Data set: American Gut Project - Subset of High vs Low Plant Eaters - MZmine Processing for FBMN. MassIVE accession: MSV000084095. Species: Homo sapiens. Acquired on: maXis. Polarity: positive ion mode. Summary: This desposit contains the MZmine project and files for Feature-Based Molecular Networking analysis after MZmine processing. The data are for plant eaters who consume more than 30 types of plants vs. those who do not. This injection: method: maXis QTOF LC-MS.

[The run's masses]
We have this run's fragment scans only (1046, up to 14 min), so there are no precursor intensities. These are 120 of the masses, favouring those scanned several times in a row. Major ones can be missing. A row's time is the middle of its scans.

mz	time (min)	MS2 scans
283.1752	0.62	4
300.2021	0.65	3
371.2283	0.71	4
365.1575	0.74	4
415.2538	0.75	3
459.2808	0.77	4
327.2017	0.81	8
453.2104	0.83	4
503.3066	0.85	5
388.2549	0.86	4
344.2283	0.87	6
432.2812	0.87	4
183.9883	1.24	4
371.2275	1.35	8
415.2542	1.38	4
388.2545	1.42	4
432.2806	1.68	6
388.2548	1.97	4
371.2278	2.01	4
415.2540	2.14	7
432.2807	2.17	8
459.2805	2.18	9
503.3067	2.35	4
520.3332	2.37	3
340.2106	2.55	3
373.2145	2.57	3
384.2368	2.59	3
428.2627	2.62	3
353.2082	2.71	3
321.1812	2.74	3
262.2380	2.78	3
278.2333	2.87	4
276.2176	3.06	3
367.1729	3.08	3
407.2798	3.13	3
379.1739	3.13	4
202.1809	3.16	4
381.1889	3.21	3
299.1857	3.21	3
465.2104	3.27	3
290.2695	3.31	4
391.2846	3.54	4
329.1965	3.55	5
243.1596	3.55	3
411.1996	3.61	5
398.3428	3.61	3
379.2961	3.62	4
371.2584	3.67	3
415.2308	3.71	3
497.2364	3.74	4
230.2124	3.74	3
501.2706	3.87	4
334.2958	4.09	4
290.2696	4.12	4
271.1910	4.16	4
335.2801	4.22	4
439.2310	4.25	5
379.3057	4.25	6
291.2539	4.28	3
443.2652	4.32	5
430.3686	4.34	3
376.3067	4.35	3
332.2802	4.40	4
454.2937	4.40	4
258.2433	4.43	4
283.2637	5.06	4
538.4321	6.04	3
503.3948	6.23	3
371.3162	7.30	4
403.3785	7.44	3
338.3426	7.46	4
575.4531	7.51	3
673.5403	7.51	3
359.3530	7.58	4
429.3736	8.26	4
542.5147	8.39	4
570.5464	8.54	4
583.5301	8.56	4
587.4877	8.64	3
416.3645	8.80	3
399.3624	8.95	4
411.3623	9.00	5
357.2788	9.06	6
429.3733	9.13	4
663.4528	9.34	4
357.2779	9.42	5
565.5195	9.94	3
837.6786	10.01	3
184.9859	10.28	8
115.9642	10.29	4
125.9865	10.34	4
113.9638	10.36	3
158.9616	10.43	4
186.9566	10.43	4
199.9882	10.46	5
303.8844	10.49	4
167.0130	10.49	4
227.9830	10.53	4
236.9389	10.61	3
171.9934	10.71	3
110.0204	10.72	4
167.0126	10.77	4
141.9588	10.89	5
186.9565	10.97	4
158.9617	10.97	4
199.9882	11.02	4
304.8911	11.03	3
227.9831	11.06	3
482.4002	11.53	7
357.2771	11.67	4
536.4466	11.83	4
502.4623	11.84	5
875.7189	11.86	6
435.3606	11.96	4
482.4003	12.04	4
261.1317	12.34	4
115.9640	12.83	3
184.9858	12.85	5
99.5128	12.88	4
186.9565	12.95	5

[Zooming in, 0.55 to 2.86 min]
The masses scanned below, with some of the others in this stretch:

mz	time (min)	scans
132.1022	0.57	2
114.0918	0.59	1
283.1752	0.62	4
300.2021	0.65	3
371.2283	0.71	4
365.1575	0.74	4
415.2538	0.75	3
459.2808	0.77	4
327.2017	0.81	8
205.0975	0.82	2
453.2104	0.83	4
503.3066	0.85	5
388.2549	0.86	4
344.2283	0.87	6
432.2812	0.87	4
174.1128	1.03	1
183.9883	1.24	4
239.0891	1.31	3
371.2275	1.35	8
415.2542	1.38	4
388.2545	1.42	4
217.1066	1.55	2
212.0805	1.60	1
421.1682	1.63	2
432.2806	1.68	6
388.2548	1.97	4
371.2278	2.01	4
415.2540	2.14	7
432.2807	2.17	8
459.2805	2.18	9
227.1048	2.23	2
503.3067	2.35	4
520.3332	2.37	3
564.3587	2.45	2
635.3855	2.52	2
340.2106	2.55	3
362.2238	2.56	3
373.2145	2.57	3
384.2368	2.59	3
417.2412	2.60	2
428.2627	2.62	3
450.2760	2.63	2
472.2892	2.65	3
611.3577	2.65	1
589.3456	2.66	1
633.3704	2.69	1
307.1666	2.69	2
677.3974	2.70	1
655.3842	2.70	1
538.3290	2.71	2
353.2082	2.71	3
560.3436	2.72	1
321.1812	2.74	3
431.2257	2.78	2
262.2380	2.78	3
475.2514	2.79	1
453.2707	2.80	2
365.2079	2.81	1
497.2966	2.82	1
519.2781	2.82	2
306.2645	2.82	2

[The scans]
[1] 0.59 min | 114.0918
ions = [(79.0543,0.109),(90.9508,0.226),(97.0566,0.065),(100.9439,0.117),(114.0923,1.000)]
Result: The ion is C6H12NO+. This scan alone may not settle the call.

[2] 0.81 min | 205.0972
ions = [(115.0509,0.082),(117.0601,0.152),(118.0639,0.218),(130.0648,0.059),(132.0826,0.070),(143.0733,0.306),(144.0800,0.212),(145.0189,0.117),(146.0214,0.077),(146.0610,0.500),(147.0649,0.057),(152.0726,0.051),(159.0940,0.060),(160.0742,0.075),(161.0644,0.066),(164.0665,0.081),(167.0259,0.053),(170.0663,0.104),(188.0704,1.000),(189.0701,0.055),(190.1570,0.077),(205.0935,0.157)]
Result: [M+H]+ of C11H12N2O2, probably Tryptophan, NC(Cc1c[nH]c2ccccc12)C(=O)O. This scan alone may not settle the call. (p = 0.84).
Ranked candidates for C11H12N2O2 [M+H]+: Tryptophan, NC(Cc1c[nH]c2ccccc12)C(=O)O (84%); none of these (16%)
Assigned peaks: 188.0704 C11H10NO2+; 146.0610 C9H8NO+; 144.0800 C10H10N+; 143.0733 C10H9N+•; 130.0648 C9H8N+ indolylmethyl (quinolinium); 115.0509 C4H7N2O2+

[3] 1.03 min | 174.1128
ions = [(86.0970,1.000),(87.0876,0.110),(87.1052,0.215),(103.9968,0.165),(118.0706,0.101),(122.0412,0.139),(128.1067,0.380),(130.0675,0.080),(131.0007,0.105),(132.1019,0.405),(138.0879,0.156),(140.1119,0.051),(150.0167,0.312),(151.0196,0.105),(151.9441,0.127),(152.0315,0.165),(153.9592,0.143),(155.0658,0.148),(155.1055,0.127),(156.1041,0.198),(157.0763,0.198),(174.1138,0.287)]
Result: Likely formula C8H15NO3 ([M+H]+, ion C8H16NO3+).

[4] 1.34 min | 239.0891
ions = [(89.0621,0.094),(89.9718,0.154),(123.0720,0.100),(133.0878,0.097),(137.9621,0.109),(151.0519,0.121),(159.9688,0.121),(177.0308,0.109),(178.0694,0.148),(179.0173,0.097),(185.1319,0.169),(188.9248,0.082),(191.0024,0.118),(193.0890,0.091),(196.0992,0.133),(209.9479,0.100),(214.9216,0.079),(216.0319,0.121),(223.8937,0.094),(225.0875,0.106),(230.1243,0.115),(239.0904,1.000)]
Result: Best ion formula, uncertain: C10H16NaO5+. This spectrum alone may not be enough to confirm it. Much of the strong signal is not assigned to this ion.

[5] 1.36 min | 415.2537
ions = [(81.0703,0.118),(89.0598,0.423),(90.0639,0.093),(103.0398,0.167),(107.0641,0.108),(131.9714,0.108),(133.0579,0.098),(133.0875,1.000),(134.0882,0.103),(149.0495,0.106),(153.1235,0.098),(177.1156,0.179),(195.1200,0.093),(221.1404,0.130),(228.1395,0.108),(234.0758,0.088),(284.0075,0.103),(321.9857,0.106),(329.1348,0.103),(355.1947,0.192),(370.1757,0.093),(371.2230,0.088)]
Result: The ion is C18H39O10+. Much of the strong signal is not assigned to this ion.

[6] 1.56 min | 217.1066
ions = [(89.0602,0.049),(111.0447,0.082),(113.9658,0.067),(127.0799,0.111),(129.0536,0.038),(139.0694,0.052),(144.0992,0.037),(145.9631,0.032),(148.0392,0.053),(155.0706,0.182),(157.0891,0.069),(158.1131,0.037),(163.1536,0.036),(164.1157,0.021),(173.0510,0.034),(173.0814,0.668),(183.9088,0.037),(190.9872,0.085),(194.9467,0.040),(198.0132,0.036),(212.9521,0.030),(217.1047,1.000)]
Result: Small ions: 155.0706 C8H11O3+, 89.0602 C4H9O2+. Ranked ion formulas (unconfirmed): C10H17O5+, score 0.08. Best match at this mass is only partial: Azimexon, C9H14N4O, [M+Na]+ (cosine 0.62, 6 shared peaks).

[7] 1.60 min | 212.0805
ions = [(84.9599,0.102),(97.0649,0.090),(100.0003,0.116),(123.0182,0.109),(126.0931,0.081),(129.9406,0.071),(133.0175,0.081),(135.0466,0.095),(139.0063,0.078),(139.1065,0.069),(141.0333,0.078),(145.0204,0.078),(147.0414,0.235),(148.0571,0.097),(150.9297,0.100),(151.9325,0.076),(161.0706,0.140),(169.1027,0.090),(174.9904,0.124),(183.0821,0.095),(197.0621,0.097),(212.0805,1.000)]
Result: Small ions: 161.0706 C9H9N2O+. No formula scored well. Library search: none.

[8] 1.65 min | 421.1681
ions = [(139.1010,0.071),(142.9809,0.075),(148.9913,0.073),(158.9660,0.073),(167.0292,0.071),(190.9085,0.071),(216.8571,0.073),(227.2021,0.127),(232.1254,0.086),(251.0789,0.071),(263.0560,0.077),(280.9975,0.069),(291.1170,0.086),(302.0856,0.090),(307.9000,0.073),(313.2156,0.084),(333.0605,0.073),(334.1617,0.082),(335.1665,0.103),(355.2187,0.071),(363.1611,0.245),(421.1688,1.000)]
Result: Mass differences fit C3H2O3 to 335.1665. No formula scored well. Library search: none.

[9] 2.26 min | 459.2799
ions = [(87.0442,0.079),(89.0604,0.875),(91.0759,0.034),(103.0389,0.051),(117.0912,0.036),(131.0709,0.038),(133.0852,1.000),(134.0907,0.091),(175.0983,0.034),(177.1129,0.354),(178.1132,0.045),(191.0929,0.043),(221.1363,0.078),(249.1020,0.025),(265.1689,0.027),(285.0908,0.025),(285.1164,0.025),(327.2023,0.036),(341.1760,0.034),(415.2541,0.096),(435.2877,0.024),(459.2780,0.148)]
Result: [M+H]+ of C20H42O11, probably decaethylene glycol, OCCOCCOCCOCCOCCOCCOCCOCCOCCOCCO. (p = 0.87). Likely class: Organooxygen compounds.
Ranked candidates for C20H42O11 [M+H]+: decaethylene glycol, OCCOCCOCCOCCOCCOCCOCCOCCOCCOCCO (87%); none of these (13%)
Assigned peaks: 459.2780 C20H43O11+ precursor; 415.2541 C18H39O10+; 177.1129 C8H17O4+ (*CCOCCOCCOCCO); 133.0852 C6H13O3+ (*CCOCCOCCO); 103.0389 C4H7O3+; 89.0604 C4H9O2+ (*CCOCCO); 87.0442 C4H7O2+

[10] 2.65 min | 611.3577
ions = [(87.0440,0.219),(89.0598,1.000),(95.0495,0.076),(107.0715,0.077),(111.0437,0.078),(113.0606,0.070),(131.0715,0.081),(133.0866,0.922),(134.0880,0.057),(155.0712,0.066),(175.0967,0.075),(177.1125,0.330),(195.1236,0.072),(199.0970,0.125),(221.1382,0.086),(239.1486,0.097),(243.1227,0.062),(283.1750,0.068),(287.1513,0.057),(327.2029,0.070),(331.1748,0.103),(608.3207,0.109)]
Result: Small ions: 111.0437 C6H7O2+, 95.0495 C6H7O+, 89.0598 C4H9O2+, 87.0440 C4H7O2+. No formula scored well. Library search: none.

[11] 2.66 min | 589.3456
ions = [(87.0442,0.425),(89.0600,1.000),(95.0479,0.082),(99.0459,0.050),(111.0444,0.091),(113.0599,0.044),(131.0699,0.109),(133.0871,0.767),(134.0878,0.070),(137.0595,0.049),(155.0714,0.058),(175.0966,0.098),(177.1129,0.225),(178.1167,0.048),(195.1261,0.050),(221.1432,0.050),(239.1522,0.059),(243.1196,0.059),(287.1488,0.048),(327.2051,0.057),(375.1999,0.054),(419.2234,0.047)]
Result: Small ions: 131.0699 C6H11O3+, 111.0444 C6H7O2+, 89.0600 C4H9O2+, 87.0442 C4H7O2+. No formula scored well. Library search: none.

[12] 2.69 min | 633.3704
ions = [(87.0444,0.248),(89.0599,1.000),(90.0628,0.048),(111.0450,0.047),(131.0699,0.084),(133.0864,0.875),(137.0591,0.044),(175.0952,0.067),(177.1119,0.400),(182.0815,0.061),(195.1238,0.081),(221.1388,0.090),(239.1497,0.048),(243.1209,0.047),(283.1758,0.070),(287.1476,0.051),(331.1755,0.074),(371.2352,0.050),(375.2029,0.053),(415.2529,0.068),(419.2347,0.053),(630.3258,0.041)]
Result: Small ions: 133.0864 C6H13O3+, 131.0699 C6H11O3+, 89.0599 C4H9O2+, 87.0444 C4H7O2+. No formula scored well. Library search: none.

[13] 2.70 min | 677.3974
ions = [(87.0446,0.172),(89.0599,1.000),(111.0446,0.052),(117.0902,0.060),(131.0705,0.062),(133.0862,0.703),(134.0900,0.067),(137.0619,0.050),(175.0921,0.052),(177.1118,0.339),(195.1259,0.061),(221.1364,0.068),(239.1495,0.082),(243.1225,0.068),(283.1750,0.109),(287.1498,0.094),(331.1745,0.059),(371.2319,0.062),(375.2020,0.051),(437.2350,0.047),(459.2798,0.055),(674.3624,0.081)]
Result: Small ions: 133.0862 C6H13O3+, 131.0705 C6H11O3+, 111.0446 C6H7O2+, 89.0599 C4H9O2+, 87.0446 C4H7O2+. No formula scored well. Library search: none.

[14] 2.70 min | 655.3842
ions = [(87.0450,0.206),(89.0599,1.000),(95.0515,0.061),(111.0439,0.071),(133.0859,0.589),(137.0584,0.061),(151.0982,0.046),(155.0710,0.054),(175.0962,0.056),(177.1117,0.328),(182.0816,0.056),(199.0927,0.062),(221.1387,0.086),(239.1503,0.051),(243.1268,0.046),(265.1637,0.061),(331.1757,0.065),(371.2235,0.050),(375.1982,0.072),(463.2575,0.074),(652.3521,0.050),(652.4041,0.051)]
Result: Small ions: 133.0859 C6H13O3+, 111.0439 C6H7O2+, 89.0599 C4H9O2+. No formula scored well. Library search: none.

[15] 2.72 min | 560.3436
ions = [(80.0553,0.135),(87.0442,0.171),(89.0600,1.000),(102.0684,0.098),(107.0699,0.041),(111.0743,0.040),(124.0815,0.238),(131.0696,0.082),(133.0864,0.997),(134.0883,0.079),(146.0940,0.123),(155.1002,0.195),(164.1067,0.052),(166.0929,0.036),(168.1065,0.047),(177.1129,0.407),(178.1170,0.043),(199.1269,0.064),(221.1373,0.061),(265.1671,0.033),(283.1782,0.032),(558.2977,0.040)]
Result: Small ions: 164.1067 C10H14NO+, 133.0864 C6H13O3+, 89.0600 C4H9O2+, 87.0442 C4H7O2+. No formula scored well. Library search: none.

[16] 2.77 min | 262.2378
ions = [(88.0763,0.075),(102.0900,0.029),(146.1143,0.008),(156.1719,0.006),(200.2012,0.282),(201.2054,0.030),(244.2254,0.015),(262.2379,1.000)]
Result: [M+H]+ of C14H31NO3; best candidate, uncertain: 2-[2-(2-hydroxyethoxy)ethyl-octylamino]ethanol, CCCCCCCCN(CCO)CCOCCO. (p = 0.59).
Ranked candidates for C14H31NO3 [M+H]+: 2-[2-(2-hydroxyethoxy)ethyl-octylamino]ethanol, CCCCCCCCN(CCO)CCOCCO (59%); none of these (41%)
Assigned peaks: 262.2379 C14H32NO3+ precursor; 200.2012 C12H26NO+; 88.0763 C4H10NO+

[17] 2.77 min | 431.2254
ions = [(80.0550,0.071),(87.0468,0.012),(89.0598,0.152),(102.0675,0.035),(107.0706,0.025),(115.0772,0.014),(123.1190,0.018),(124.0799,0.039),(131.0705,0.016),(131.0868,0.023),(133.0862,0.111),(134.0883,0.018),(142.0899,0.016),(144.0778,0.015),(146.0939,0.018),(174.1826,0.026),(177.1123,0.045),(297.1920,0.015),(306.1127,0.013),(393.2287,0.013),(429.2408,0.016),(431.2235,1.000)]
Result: Likely formula C19H36O9 ([M+Na]+, ion C19H36NaO9+). This ion alone may not settle the call. (p = 0.87).
Assigned peaks: 431.2235 C19H36NaO9+ precursor; 177.1123 C8H17O4+; 133.0862 C6H13O3+; 131.0705 C6H11O3+; 107.0706 C4H11O3+; 89.0598 C4H9O2+

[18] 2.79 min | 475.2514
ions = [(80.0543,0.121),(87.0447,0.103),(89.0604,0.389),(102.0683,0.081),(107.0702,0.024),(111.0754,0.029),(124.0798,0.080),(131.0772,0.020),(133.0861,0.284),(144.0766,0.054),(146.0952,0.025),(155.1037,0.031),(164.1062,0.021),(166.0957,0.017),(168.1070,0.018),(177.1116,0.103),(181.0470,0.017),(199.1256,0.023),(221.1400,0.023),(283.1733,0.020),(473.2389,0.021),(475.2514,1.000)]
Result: Likely formula C21H40O10 ([M+Na]+, ion C21H40NaO10+). This ion alone may not settle the call. (p = 0.79).
Assigned peaks: 475.2514 C21H40NaO10+ precursor; 181.0470 C7H10NaO4+; 177.1116 C8H17O4+; 155.1037 C7H16NaO2+; 133.0861 C6H13O3+; 107.0702 C4H11O3+; 89.0604 C4H9O2+; 87.0447 C4H7O2+

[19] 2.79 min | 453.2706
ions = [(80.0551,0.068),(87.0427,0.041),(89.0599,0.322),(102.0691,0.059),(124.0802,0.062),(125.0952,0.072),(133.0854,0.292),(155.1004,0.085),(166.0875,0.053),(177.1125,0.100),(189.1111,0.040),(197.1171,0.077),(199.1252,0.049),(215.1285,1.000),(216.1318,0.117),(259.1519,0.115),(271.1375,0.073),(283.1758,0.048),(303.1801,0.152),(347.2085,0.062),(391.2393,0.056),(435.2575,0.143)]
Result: Comes out with scan 18, and together they fit one molecule, C21H40O10, as [M+Na]+ there and [M+H]+ here. That would make the ion C21H41O10+.
Ranked candidates for C21H40O10 [M+H]+: O=C(O)CCCCCCCC(=O)OCCOCCOCCOCCOCCOCCO (in silico) (20%); none of these (80%)
Assigned peaks: 303.1801 C15H27O6+; 283.1758 C12H27O7+; 215.1285 C11H19O4+; 197.1171 C11H17O3+; 177.1125 C8H17O4+; 133.0854 C6H13O3+; 125.0952 C8H13O+; 89.0599 C4H9O2+

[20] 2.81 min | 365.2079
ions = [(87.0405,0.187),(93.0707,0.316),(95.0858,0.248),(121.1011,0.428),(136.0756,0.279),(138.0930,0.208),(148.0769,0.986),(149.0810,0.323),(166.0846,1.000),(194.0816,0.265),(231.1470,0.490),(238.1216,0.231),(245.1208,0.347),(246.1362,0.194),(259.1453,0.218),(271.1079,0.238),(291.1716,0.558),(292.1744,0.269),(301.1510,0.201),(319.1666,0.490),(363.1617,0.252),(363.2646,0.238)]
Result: Best ion formula, uncertain: C19H29N2O5+. This scan alone may not settle the call.

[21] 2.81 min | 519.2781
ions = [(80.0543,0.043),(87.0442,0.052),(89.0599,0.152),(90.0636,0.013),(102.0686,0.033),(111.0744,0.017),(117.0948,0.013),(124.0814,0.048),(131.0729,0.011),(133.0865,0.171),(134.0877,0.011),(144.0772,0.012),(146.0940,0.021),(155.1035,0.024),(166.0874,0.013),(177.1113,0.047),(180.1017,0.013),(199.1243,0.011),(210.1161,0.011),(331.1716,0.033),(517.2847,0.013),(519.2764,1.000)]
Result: Small ions: 144.0772 C5H10N3O2+, 133.0865 C6H13O3+, 89.0599 C4H9O2+, 87.0442 C4H7O2+. No formula scored well. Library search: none.

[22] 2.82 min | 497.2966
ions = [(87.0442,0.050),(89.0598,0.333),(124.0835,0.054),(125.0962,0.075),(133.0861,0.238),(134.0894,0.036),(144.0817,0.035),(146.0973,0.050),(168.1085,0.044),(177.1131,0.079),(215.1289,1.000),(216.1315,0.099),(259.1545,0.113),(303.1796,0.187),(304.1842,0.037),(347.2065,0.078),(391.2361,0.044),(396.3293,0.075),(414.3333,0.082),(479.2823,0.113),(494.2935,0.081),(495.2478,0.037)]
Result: Best ion formula, uncertain: C23H45O11+. (p = 0.67).
Ranked candidates for C23H44O11 [M+H]+: O=C(O)CCCCCCCC(=O)OCCOCCOCCOCCOCCOCCOCCO (in silico) (13%); none of these (87%)
Assigned peaks: 347.2065 C17H31O7+; 303.1796 C15H27O6+; 259.1545 C13H23O5+; 215.1289 C11H19O4+; 177.1131 C8H17O4+; 133.0861 C6H13O3+; 125.0962 C8H13O+; 89.0598 C4H9O2+; 87.0442 C4H7O2+

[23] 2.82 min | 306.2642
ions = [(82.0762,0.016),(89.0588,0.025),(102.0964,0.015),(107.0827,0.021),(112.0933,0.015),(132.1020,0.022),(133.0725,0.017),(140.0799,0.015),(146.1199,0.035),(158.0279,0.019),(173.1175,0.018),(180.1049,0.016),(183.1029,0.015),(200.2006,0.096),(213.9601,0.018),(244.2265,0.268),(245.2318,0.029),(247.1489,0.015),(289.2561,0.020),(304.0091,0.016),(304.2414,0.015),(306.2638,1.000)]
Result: Likely formula C16H35NO4 ([M+H]+, ion C16H36NO4+). (p = 0.78).
Ranked candidates for C16H35NO4 [M+H]+: 2-[2-[2-(2-hydroxyethoxy)ethyl-octylamino]ethoxy]ethanol, CCCCCCCCN(CCOCCO)CCOCCO (8%); OCCCCCCCCCCN(CCO)CCOCCO (in silico) (8%); CC(O)CCCCCCCCN(CCO)CCOCCO (in silico) (3%); none of these (81%)
Assigned peaks: 306.2638 C16H36NO4+ precursor; 244.2265 C14H30NO2+; 200.2006 C12H26NO+; 132.1020 C6H14NO2+

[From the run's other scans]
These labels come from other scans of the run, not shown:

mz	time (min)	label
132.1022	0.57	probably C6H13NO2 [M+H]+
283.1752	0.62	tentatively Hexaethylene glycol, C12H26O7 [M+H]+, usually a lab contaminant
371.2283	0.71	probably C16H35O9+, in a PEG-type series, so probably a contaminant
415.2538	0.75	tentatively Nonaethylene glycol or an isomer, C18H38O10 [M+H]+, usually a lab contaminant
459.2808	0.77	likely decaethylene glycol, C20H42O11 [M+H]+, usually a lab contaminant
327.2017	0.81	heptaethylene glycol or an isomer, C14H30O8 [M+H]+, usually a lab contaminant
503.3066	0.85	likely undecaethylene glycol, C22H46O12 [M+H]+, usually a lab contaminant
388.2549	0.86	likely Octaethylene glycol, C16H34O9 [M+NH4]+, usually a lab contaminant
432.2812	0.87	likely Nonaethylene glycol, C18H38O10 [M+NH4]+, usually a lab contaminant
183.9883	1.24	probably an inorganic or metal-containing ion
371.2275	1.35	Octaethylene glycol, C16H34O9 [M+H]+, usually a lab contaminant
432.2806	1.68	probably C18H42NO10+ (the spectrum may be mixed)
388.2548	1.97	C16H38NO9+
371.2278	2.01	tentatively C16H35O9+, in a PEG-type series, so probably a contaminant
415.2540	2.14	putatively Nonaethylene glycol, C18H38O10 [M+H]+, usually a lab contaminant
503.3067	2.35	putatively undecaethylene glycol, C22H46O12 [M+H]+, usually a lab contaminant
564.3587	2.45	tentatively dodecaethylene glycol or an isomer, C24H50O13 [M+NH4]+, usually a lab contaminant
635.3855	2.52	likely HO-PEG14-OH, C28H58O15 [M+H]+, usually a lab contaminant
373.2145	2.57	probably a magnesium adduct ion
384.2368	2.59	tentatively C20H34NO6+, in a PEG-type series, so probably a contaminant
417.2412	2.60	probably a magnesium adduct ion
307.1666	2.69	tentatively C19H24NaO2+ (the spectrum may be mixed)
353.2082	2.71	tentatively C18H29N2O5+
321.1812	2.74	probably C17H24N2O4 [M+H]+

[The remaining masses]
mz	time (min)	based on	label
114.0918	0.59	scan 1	probably C6H12NO+
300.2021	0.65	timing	probably [M+NH4]+ of the molecule that gives 283.1752 (tentatively Hexaethylene glycol), usually a lab contaminant
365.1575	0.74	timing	probably [M+K]+ of the molecule that gives 327.2017 (heptaethylene glycol or an isomer), usually a lab contaminant
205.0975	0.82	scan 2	likely Tryptophan, C11H12N2O2 [M+H]+
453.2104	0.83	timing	probably [M+K]+ of the molecule that gives 432.2812 (likely Nonaethylene glycol), usually a lab contaminant
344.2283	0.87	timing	probably [M+NH4]+ of the molecule that gives 327.2017 (heptaethylene glycol or an isomer), usually a lab contaminant
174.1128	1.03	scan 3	probably C8H15NO3 [M+H]+
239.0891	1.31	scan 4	tentatively C10H16NaO5+ (the spectrum may be mixed)
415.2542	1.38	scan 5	probably C18H39O10+ (the spectrum may be mixed)
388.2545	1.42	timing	probably [M+NH4]+ of the molecule that gives 371.2275 (Octaethylene glycol), usually a lab contaminant
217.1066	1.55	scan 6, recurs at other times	unknown (perhaps background, or a peak's tail)
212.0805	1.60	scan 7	unknown
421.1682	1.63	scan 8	unknown
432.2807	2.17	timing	probably [M+NH4]+ of the molecule that gives 415.2540 (putatively Nonaethylene glycol), usually a lab contaminant
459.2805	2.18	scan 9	likely decaethylene glycol, C20H42O11 [M+H]+, usually a lab contaminant
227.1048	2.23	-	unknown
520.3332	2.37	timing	probably [M+NH4]+ of the molecule that gives 503.3067 (putatively undecaethylene glycol), usually a lab contaminant
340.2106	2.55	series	likely an ethoxylated polymer, one of a series with steps of C2H4O
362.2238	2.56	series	likely an ethoxylated polymer, one of a series with steps of C2H4O
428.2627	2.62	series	likely an ethoxylated polymer, one of a series with steps of C2H4O
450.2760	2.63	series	likely an ethoxylated polymer, one of a series with steps of C2H4O
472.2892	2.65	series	likely an ethoxylated polymer, one of a series with steps of C2H4O
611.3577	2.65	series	likely an ethoxylated polymer, one of a series with steps of C2H4O
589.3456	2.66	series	likely an ethoxylated polymer, one of a series with steps of C2H4O
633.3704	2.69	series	likely an ethoxylated polymer, one of a series with steps of C2H4O
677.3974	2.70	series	likely an ethoxylated polymer, one of a series with steps of C2H4O
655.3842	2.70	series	likely an ethoxylated polymer, one of a series with steps of C2H4O
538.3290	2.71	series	likely an ethoxylated polymer, one of a series with steps of C2H4O
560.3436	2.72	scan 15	unknown
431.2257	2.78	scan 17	probably C19H36O9 [M+Na]+
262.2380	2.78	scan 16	tentatively 2-[2-(2-hydroxyethoxy)ethyl-octylamino]ethanol, C14H31NO3 [M+H]+, usually a lab contaminant
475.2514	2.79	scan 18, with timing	probably [M+Na]+ of the molecule that gives 453.2707 (C21H40O10)
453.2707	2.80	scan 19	probably C21H40O10 [M+H]+
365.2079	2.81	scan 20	tentatively C19H29N2O5+
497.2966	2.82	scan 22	tentatively C23H45O11+
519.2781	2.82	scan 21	unknown
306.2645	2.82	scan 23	probably C16H35NO4 [M+H]+

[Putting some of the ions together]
- At 0.62 min, 2 masses probably come from one molecule, tentatively Hexaethylene glycol (C12H26O7), usually a lab contaminant: 283.1752 [M+H]+ and 300.2021 [M+NH4]+.
- At 0.81 min, 3 masses probably come from one molecule, heptaethylene glycol or an isomer (C14H30O8), usually a lab contaminant: 327.2017 [M+H]+, 344.2283 [M+NH4]+ and 365.1575 [M+K]+.
- At 0.87 min, 2 masses probably come from one molecule, likely Nonaethylene glycol (C18H38O10), usually a lab contaminant: 432.2812 [M+NH4]+ and 453.2104 [M+K]+.
- At 1.35 min, 2 masses probably come from one molecule, Octaethylene glycol (C16H34O9), usually a lab contaminant: 371.2275 [M+H]+ and 388.2545 [M+NH4]+.
- At 2.14 min, 2 masses probably come from one molecule, putatively Nonaethylene glycol (C18H38O10), usually a lab contaminant: 415.2540 [M+H]+ and 432.2807 [M+NH4]+.
- At 2.35 min, 2 masses probably come from one molecule, putatively undecaethylene glycol (C22H46O12), usually a lab contaminant: 503.3067 [M+H]+ and 520.3332 [M+NH4]+.
- At 2.80 min, 2 masses probably come from one molecule, C21H40O10: 453.2707 [M+H]+ and 475.2514 [M+Na]+.